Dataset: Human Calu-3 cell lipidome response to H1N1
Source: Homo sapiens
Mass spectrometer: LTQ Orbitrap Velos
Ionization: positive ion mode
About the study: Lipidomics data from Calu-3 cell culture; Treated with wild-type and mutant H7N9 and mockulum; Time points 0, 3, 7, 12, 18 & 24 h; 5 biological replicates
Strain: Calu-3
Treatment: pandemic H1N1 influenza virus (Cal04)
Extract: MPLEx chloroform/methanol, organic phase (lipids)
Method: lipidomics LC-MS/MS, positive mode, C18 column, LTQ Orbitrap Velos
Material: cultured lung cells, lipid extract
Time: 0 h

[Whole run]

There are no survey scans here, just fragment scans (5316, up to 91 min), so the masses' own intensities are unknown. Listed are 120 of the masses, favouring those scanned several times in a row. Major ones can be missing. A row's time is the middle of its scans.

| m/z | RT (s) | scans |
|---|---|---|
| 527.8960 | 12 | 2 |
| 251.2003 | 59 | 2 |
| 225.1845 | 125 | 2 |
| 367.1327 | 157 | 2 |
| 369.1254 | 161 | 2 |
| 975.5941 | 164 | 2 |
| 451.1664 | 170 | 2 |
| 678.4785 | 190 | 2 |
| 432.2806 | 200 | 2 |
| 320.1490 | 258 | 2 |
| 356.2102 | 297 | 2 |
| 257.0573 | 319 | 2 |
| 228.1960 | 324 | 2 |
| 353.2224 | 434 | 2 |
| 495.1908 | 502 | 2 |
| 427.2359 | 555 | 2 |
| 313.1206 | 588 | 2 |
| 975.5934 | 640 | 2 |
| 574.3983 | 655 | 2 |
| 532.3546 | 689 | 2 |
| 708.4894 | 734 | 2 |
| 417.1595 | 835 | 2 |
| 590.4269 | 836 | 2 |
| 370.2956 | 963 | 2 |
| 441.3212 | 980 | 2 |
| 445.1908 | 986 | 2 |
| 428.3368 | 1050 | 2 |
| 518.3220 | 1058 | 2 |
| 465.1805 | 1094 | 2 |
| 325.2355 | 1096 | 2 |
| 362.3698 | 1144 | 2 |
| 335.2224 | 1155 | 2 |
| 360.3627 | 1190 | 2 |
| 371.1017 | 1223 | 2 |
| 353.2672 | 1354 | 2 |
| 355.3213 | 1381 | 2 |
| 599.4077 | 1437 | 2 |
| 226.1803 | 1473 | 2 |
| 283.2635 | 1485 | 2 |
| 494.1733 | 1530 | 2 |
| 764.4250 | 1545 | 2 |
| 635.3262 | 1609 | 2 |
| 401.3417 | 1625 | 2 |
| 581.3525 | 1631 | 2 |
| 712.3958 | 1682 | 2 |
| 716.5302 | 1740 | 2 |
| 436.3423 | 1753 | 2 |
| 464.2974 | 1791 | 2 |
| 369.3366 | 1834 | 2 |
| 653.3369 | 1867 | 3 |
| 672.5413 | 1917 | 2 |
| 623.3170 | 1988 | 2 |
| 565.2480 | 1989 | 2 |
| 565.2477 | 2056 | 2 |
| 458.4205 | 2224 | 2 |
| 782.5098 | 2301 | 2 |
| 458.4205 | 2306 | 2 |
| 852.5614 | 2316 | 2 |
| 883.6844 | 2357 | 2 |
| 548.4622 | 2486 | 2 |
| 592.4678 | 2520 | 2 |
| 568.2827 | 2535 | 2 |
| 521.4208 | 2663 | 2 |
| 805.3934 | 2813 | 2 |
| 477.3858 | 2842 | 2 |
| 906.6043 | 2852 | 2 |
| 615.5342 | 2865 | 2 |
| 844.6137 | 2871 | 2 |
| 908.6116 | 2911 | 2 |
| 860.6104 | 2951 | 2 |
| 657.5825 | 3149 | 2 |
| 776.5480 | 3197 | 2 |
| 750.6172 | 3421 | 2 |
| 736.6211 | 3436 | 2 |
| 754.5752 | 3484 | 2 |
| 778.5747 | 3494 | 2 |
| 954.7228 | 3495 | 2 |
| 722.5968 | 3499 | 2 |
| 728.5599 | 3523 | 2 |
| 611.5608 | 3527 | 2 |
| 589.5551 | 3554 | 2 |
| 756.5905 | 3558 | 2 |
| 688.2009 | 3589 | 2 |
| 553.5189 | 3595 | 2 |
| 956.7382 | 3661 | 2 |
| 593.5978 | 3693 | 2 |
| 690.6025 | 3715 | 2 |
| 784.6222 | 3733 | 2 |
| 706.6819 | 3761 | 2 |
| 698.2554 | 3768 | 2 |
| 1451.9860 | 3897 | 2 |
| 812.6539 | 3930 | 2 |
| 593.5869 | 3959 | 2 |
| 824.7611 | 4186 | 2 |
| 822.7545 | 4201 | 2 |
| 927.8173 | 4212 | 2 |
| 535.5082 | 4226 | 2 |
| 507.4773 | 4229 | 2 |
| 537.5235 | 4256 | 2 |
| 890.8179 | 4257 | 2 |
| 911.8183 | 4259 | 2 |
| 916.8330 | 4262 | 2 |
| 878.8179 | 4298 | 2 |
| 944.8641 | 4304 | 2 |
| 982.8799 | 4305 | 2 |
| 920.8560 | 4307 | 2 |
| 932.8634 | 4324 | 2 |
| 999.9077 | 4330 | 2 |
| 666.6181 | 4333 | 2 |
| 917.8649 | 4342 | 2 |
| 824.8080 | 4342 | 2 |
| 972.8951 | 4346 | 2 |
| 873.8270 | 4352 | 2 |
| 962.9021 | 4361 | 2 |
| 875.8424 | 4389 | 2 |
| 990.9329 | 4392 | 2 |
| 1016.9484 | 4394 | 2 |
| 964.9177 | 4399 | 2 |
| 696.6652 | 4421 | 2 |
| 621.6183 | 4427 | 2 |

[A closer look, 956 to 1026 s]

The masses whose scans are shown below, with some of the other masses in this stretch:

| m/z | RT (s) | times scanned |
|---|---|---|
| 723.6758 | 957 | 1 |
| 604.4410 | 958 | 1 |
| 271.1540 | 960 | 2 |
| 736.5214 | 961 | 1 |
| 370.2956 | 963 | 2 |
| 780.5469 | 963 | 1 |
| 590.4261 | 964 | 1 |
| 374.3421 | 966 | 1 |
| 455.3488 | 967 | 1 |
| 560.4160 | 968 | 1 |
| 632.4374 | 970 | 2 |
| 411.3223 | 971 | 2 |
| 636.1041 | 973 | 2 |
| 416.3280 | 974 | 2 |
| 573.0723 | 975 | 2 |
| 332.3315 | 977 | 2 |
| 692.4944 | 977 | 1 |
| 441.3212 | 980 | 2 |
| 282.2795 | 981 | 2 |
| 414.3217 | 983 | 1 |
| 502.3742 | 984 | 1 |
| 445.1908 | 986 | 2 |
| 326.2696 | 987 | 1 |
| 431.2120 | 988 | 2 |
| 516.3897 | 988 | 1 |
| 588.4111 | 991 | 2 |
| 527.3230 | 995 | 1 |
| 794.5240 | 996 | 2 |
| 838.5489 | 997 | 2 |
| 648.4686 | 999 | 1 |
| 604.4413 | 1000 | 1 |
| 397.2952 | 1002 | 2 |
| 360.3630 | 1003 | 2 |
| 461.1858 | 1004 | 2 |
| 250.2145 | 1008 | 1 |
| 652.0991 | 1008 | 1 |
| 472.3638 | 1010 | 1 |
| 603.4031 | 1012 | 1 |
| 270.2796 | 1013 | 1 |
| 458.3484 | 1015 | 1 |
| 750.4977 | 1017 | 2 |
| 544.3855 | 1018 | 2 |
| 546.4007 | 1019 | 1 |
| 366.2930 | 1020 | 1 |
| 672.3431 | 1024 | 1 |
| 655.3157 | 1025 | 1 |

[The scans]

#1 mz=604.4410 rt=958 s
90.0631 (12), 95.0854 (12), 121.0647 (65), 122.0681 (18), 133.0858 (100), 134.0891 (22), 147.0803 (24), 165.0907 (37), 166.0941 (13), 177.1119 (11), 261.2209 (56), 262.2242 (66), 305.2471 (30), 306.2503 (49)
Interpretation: By mass alone: 133.0858 C6H13O3+, 121.0647 C8H9O+, 95.0854 C7H11+. No confident formula. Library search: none.

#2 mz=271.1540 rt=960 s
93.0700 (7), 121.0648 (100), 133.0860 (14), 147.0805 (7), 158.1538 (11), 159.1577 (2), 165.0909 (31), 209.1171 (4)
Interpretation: [M+H]+ of C14H22O5, probably 2-[2-[2-(2-phenoxyethoxy)ethoxy]ethoxy]ethanol, OCCOCCOCCOCCOc1ccccc1. Likely class: Phenol ethers.
Structure candidates for C14H22O5 [M+H]+, most likely first: 2-[2-[2-(2-phenoxyethoxy)ethoxy]ethoxy]ethanol, OCCOCCOCCOCCOc1ccccc1 75%; other 25%

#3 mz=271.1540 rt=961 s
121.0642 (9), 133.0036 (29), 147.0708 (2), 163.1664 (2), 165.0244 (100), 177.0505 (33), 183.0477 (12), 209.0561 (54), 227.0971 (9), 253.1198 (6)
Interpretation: The ion is C14H23O5+. This scan alone may not settle the call. Much of the strong signal is not assigned to this ion.

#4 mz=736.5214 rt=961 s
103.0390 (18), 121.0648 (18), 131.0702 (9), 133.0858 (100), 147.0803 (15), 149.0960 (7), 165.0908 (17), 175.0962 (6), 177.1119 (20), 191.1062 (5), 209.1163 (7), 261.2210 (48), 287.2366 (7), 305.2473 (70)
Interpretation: Ion C38H74NO12+, likely [M+NH4]+ of C38H70O12; structure open.
Structure candidates for C38H70O12 [M+NH4]+, most likely first: CCCCCCCCCCc1ccc(OCCOCCOCCOCCOCCOCCOCCOCCOCCOCCOCCO)cc1 (in silico) 21%; other 79%

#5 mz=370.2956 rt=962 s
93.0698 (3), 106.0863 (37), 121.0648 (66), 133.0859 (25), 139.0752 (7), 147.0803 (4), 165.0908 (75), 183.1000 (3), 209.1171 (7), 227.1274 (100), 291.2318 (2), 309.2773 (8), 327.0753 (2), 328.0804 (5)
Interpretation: The ion is C21H40NO4+. Likely class: Phenol ethers.

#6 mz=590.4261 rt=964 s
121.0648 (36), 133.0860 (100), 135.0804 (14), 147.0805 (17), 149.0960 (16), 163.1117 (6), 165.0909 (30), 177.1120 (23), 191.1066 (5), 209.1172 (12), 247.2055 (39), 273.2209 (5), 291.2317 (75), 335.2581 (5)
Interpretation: Tentatively CCCCCCCCCc1ccc(OCCOCCOCCOCCOCCOCCOCCOCCO)cc1 or a related isomer (C31H56O9, [M+NH4]+).
Structure candidates for C31H56O9 [M+NH4]+, most likely first: CCCCCCCCCc1ccc(OCCOCCOCCOCCOCCOCCOCCOCCO)cc1 32%; CCCCCCC(C)(C)c1ccc(OCCOCCOCCOCCOCCOCCOCCOCCO)cc1 6%; CCC(C)CCC(CC)c1ccc(OCCOCCOCCOCCOCCOCCOCCOCCO)cc1 4%; CCCCC(CCCC)c1ccc(OCCOCCOCCOCCOCCOCCOCCOCCO)cc1 4%; CCCCCC(C)(CC)c1ccc(OCCOCCOCCOCCOCCOCCOCCOCCO)cc1 3%; other 51%

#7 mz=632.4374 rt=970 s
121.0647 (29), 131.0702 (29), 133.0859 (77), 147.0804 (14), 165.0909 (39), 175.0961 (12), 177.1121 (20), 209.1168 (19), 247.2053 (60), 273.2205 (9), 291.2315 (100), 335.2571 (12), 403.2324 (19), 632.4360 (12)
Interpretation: Assigned product ions: 291.2315 C19H31O2+, 247.2053 C17H27O+, 165.0909 C10H13O2+, 133.0859 C6H13O3+. Ion C33H62NO10+, likely [M+NH4]+ of C33H58O10; structure open.
Structure candidates for C33H58O10 [M+NH4]+, most likely first: CCCCCCCCCc1ccc(OCCOCCOCCOCCOCCOCCOCCOCCC(=O)OC)cc1 48%; CCCCCCCCCc1ccc(OCCOCCOCCOCCOCCOCCOCCOCCOCC=O)cc1 7%; CCCCCCCCCc1ccc(OCCOCCOCCOCCOCCOCCOCCOCCOC(C)=O)cc1 4%; other 41%

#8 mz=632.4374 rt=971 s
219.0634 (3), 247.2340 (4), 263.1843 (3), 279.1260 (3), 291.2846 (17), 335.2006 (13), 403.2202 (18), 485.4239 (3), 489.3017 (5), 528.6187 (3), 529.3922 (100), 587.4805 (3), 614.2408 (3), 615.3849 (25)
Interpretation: Best ion formula, uncertain: C33H62NO10+. This scan alone may not settle the call.

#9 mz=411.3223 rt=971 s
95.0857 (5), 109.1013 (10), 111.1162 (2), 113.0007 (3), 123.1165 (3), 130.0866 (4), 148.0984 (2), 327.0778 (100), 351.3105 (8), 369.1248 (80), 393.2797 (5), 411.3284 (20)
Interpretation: By mass alone: 109.1013 C8H13+, 95.0857 C7H11+. No confident formula. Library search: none.

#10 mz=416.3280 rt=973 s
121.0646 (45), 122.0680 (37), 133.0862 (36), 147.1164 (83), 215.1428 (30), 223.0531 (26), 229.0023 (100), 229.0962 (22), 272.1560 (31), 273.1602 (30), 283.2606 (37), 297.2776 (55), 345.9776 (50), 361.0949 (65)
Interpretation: By mass alone: 147.1164 C11H15+, 133.0862 C6H13O3+, 121.0646 C8H9O+. No confident formula. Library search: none.

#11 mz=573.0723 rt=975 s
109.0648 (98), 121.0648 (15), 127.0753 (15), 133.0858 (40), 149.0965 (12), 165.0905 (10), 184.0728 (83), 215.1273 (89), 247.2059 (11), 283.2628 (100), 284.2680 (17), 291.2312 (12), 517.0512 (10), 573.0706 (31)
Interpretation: By mass alone: 149.0965 C10H13O+, 133.0858 C6H13O3+, 127.0753 C7H11O2+, 121.0648 C8H9O+, 109.0648 C7H9O+. No confident formula. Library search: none.

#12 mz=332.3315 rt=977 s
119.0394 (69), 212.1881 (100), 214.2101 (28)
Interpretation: Best ion formula, uncertain: C23H42N+.

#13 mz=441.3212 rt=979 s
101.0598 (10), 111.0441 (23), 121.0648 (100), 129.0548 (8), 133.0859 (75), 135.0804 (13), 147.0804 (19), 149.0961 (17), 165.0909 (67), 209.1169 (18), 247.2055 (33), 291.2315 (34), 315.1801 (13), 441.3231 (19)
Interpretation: Tentatively CCCCCCCCCc1ccc(OCCOCCOCCOCCOCCO)cc1 or a related isomer (C25H44O6, [M+H]+). Likely class: Phenol ethers.
Structure candidates for C25H44O6 [M+H]+, most likely first: CCCCCCCCCc1ccc(OCCOCCOCCOCCOCCO)cc1 11%; CCCCCCC(C)(C)c1ccc(OCCOCCOCCOCCOCCO)cc1 9%; CCC(C)CCC(CC)c1ccc(OCCOCCOCCOCCOCCO)cc1 4%; other 76%

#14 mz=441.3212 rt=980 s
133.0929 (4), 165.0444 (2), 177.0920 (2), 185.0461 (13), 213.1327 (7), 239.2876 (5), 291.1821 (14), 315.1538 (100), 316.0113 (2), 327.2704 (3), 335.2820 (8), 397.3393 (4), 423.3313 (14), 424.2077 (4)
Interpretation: The ion is C25H45O6+. This scan alone may not settle the call. Much of the strong signal is not assigned to this ion.

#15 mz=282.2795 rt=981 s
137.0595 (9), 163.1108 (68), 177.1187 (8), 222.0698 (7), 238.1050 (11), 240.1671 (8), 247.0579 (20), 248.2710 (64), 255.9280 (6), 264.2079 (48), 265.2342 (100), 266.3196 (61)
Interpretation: Best ion formula, uncertain: C18H36NO+.

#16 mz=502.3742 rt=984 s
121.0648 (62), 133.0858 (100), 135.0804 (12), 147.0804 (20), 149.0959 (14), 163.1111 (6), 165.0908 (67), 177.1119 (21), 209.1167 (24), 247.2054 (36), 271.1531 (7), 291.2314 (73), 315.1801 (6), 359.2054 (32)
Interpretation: Tentatively CCCCCCCCCc1ccc(OCCOCCOCCOCCOCCOCCO)cc1 or a related isomer (C27H48O7, [M+NH4]+). Likely class: Benzene and substituted derivatives.
Structure candidates for C27H48O7 [M+NH4]+, most likely first: CCCCCCCCCc1ccc(OCCOCCOCCOCCOCCOCCO)cc1 21%; CCCCCCC(C)(C)c1ccc(OCCOCCOCCOCCOCCOCCO)cc1 21%; CCC(C)CCC(CC)c1ccc(OCCOCCOCCOCCOCCOCCO)cc1 4%; other 54%

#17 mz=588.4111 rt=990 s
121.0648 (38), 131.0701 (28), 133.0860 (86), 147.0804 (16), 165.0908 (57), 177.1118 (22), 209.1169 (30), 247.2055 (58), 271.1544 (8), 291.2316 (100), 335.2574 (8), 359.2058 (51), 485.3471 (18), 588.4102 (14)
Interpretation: Ion C31H58NO9+, likely [M+NH4]+ of C31H54O9; structure open.
Structure candidates for C31H54O9 [M+NH4]+, most likely first: CCCCCCCCCc1ccc(OCCOCCOCCOCCOCCOCCOCCC(=O)OC)cc1 48%; CCCCCCCCCc1ccc(OCCOCCOCCOCCOCCOCCOCCCC(=O)O)cc1 15%; other 37%

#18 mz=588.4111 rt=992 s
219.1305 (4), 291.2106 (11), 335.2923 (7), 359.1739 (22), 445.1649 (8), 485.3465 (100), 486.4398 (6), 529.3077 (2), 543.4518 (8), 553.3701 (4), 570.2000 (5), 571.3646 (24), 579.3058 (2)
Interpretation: Ion C31H58NO9+, likely [M+NH4]+ of C31H54O9; structure open. This scan alone may not settle the call.
Structure candidates for C31H54O9 [M+NH4]+, most likely first: CCCCCCCCCc1ccc(OCCOCCOCCOCCOCCOCCOCCC(=O)OC)cc1 34%; CCCCCCCCCc1ccc(OCCOCCOCCOCCOCCOCCOCCCC(=O)O)cc1 11%; other 55%

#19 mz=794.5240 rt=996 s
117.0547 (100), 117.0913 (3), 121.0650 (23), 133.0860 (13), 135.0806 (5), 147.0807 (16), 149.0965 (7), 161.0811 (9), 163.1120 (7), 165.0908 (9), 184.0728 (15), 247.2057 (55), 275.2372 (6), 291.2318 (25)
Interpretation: Ion C40H76NO14+, likely [M+NH4]+ of C40H72O14; structure open. Likely class: Phenol ethers.
Structure candidates for C40H72O14 [M+NH4]+, most likely first: CCCCCCCCCc1ccc(OCCOCCOCCOCCOCCOCCOCCOCCOCCOCCOCCOCC(=O)OC)cc1 48%; CCCCCCCCCc1ccc(OCCOCCOCCOCCOCCOCCOCCOCCOCCOCCOCCOCCC(=O)O)cc1 14%; other 38%

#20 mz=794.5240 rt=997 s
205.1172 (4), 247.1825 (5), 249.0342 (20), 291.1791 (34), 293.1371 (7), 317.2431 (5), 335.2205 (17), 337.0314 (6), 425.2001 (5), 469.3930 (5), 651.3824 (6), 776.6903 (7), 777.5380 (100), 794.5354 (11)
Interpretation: The ion is C40H76NO14+. This scan alone may not settle the call. Much of the strong signal is not assigned to this ion.

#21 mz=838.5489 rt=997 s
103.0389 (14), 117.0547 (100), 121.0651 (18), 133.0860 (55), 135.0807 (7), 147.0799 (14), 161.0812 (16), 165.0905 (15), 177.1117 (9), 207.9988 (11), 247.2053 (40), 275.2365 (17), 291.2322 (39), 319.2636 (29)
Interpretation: Tentatively CCCCCCCCCc1ccc(OCCOCCOCCOCCOCCOCCOCCOCCOCCOCCOCCOCCOCC(=O)OC)cc1 or a related isomer (C42H76O15, [M+NH4]+).
Structure candidates for C42H76O15 [M+NH4]+, most likely first: CCCCCCCCCc1ccc(OCCOCCOCCOCCOCCOCCOCCOCCOCCOCCOCCOCCOCC(=O)OC)cc1 38%; CCCCCCCCCc1ccc(OCCOCCOCCOCCOCCOCCOCCOCCOCCOCCOCCOCCOCCC(=O)O)cc1 18%; other 44%

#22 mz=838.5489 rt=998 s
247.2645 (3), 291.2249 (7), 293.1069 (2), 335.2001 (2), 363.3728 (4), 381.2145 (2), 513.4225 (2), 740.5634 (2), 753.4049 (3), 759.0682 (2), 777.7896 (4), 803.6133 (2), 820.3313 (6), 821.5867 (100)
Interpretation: Best ion formula, uncertain: C42H80NO15+. This scan alone may not settle the call. Much of the strong signal is not assigned to this ion.

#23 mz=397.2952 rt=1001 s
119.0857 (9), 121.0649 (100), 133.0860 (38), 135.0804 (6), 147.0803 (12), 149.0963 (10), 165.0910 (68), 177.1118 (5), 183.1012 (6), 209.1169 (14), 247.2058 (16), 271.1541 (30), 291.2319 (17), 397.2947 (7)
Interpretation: Peaks explained: 271.1541 C14H23O5+, 165.0910 C10H13O2+, 121.0649 C8H9O+. Tentatively nonoxynol 4, CCCCCCCCCc1ccc(OCCOCCOCCOCCO)cc1 or a related isomer (C23H40O5, [M+H]+).

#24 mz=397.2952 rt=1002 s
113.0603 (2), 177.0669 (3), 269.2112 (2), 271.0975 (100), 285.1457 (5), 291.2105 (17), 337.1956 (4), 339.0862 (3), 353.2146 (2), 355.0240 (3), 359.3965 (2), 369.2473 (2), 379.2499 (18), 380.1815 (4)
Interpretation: The ion is C23H41O5+. This scan alone may not settle the call. Much of the strong signal is not assigned to this ion.

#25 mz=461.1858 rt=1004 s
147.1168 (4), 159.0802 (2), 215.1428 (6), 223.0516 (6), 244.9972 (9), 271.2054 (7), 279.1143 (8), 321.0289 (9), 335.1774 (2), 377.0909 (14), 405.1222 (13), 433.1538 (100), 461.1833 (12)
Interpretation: Mass differences fit C2H4 to 433.1538, C4H8 to 405.1222. Best ion formula, uncertain: C21H35O7P2+. Another ion of the same compound would help confirm this.

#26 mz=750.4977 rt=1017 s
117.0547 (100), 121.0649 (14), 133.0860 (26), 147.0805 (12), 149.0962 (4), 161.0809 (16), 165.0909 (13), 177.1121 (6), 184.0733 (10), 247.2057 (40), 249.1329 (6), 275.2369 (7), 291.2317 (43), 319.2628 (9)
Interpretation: [M+NH4]+ of C38H68O13, probably CCCCCCCCCc1ccc(OCCOCCOCCOCCOCCOCCOCCOCCOCCOCCOCC(=O)OC)cc1. Likely class: Phenol ethers.
Structure candidates for C38H68O13 [M+NH4]+, most likely first: CCCCCCCCCc1ccc(OCCOCCOCCOCCOCCOCCOCCOCCOCCOCCOCC(=O)OC)cc1 72%; CCCCCCCCCc1ccc(OCCOCCOCCOCCOCCOCCOCCOCCOCCOCCOCCC(=O)O)cc1 5%; other 23%

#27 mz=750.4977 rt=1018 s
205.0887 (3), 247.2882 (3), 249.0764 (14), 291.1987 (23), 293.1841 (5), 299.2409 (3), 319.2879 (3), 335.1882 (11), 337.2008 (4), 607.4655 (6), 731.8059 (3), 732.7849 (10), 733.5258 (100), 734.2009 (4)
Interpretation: The ion is C38H72NO13+. This scan alone may not settle the call. Much of the strong signal is not assigned to this ion.

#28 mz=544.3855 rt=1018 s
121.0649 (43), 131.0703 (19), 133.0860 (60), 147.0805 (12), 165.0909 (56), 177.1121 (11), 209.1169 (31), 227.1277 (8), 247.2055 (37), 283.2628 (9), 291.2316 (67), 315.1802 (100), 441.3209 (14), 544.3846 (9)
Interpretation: Fragments: 315.1802 C16H27O6+, 291.2316 C19H31O2+. Ion C29H54NO8+, likely [M+NH4]+ of C29H50O8; structure open.
Structure candidates for C29H50O8 [M+NH4]+, most likely first: CCCCCCCCCc1ccc(OCCOCCOCCOCCOCCOCCC(=O)OC)cc1 38%; CCCCCCCCCc1ccc(OCCOCCOCCOCCOCCOCCCC(=O)O)cc1 6%; other 56%

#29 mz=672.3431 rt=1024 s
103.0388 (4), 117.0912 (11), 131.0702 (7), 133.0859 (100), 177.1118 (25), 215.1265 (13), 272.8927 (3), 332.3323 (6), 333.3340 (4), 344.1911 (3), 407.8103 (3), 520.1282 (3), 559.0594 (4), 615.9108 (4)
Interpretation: By mass alone: 133.0859 C6H13O3+, 131.0702 C6H11O3+, 117.0912 C6H13O2+. No confident formula. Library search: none.

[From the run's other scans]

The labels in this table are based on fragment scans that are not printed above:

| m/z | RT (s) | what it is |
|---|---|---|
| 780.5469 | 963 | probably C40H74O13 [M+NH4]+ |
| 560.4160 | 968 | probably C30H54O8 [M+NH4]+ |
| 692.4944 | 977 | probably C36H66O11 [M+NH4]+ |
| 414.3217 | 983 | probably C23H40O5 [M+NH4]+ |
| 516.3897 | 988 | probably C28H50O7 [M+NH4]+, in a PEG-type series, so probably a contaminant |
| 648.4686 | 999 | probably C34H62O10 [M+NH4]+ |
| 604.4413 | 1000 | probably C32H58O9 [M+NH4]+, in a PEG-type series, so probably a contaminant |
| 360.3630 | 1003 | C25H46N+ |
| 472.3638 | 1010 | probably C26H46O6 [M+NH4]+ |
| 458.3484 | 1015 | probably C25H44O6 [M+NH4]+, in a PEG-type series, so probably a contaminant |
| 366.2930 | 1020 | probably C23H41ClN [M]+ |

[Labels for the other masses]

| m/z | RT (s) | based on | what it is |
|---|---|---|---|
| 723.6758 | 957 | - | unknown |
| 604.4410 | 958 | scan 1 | unknown |
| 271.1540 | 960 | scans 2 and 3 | likely 2-[2-[2-(2-phenoxyethoxy)ethoxy]ethoxy]ethanol, C14H22O5 [M+H]+, usually a lab contaminant |
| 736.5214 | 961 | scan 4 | probably C38H70O12 [M+NH4]+ |
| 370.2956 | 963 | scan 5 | C21H40NO4+, in a PEG-type series, so probably a contaminant |
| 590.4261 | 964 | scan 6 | tentatively CCCCCCCCCc1ccc(OCCOCCOCCOCCOCCOCCOCCOCCO)cc1 or an isomer, C31H56O9 [M+NH4]+, usually a lab contaminant |
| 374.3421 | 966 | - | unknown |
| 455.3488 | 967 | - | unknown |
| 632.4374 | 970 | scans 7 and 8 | probably C33H58O10 [M+NH4]+, in a PEG-type series, so probably a contaminant |
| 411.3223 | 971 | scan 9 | unknown |
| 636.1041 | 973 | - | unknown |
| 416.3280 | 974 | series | probably a PEG-type polymer or detergent, one of a series with steps of C2H4O |
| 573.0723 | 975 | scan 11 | unknown |
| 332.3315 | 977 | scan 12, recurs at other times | tentatively C23H42N+ (perhaps background, or a peak's tail) |
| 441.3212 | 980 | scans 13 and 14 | tentatively CCCCCCCCCc1ccc(OCCOCCOCCOCCOCCO)cc1 or an isomer, C25H44O6 [M+H]+, usually a lab contaminant |
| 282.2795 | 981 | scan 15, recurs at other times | tentatively C18H36NO+ (perhaps background, or a peak's tail) |
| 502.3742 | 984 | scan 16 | tentatively CCCCCCCCCc1ccc(OCCOCCOCCOCCOCCOCCO)cc1 or an isomer, C27H48O7 [M+NH4]+, usually a lab contaminant |
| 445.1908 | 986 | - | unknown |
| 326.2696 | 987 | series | probably a PEG-type polymer or detergent, one of a series with steps of C2H4O |
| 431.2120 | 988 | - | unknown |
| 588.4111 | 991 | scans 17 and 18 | probably C31H54O9 [M+NH4]+, in a PEG-type series, so probably a contaminant |
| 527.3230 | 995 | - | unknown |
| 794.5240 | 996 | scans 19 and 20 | probably C40H72O14 [M+NH4]+, in a PEG-type series, so probably a contaminant |
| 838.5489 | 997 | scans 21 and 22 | tentatively CCCCCCCCCc1ccc(OCCOCCOCCOCCOCCOCCOCCOCCOCCOCCOCCOCCOCC(=O)OC)cc1 or an isomer, C42H76O15 [M+NH4]+, usually a lab contaminant |
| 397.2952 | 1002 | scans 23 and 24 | tentatively nonoxynol 4 or an isomer, C23H40O5 [M+H]+, usually a lab contaminant |
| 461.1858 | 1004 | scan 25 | tentatively C21H35O7P2+ |
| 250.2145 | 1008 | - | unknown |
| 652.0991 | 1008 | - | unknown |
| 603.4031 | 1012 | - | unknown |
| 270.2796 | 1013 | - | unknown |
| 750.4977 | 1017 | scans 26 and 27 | likely CCCCCCCCCc1ccc(OCCOCCOCCOCCOCCOCCOCCOCCOCCOCCOCC(=O)OC)cc1, C38H68O13 [M+NH4]+, usually a lab contaminant |
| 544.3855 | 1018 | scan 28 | probably C29H50O8 [M+NH4]+, in a PEG-type series, so probably a contaminant |
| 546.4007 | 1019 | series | probably a PEG-type polymer or detergent, one of a series with steps of C2H4O |
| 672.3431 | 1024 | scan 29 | unknown |
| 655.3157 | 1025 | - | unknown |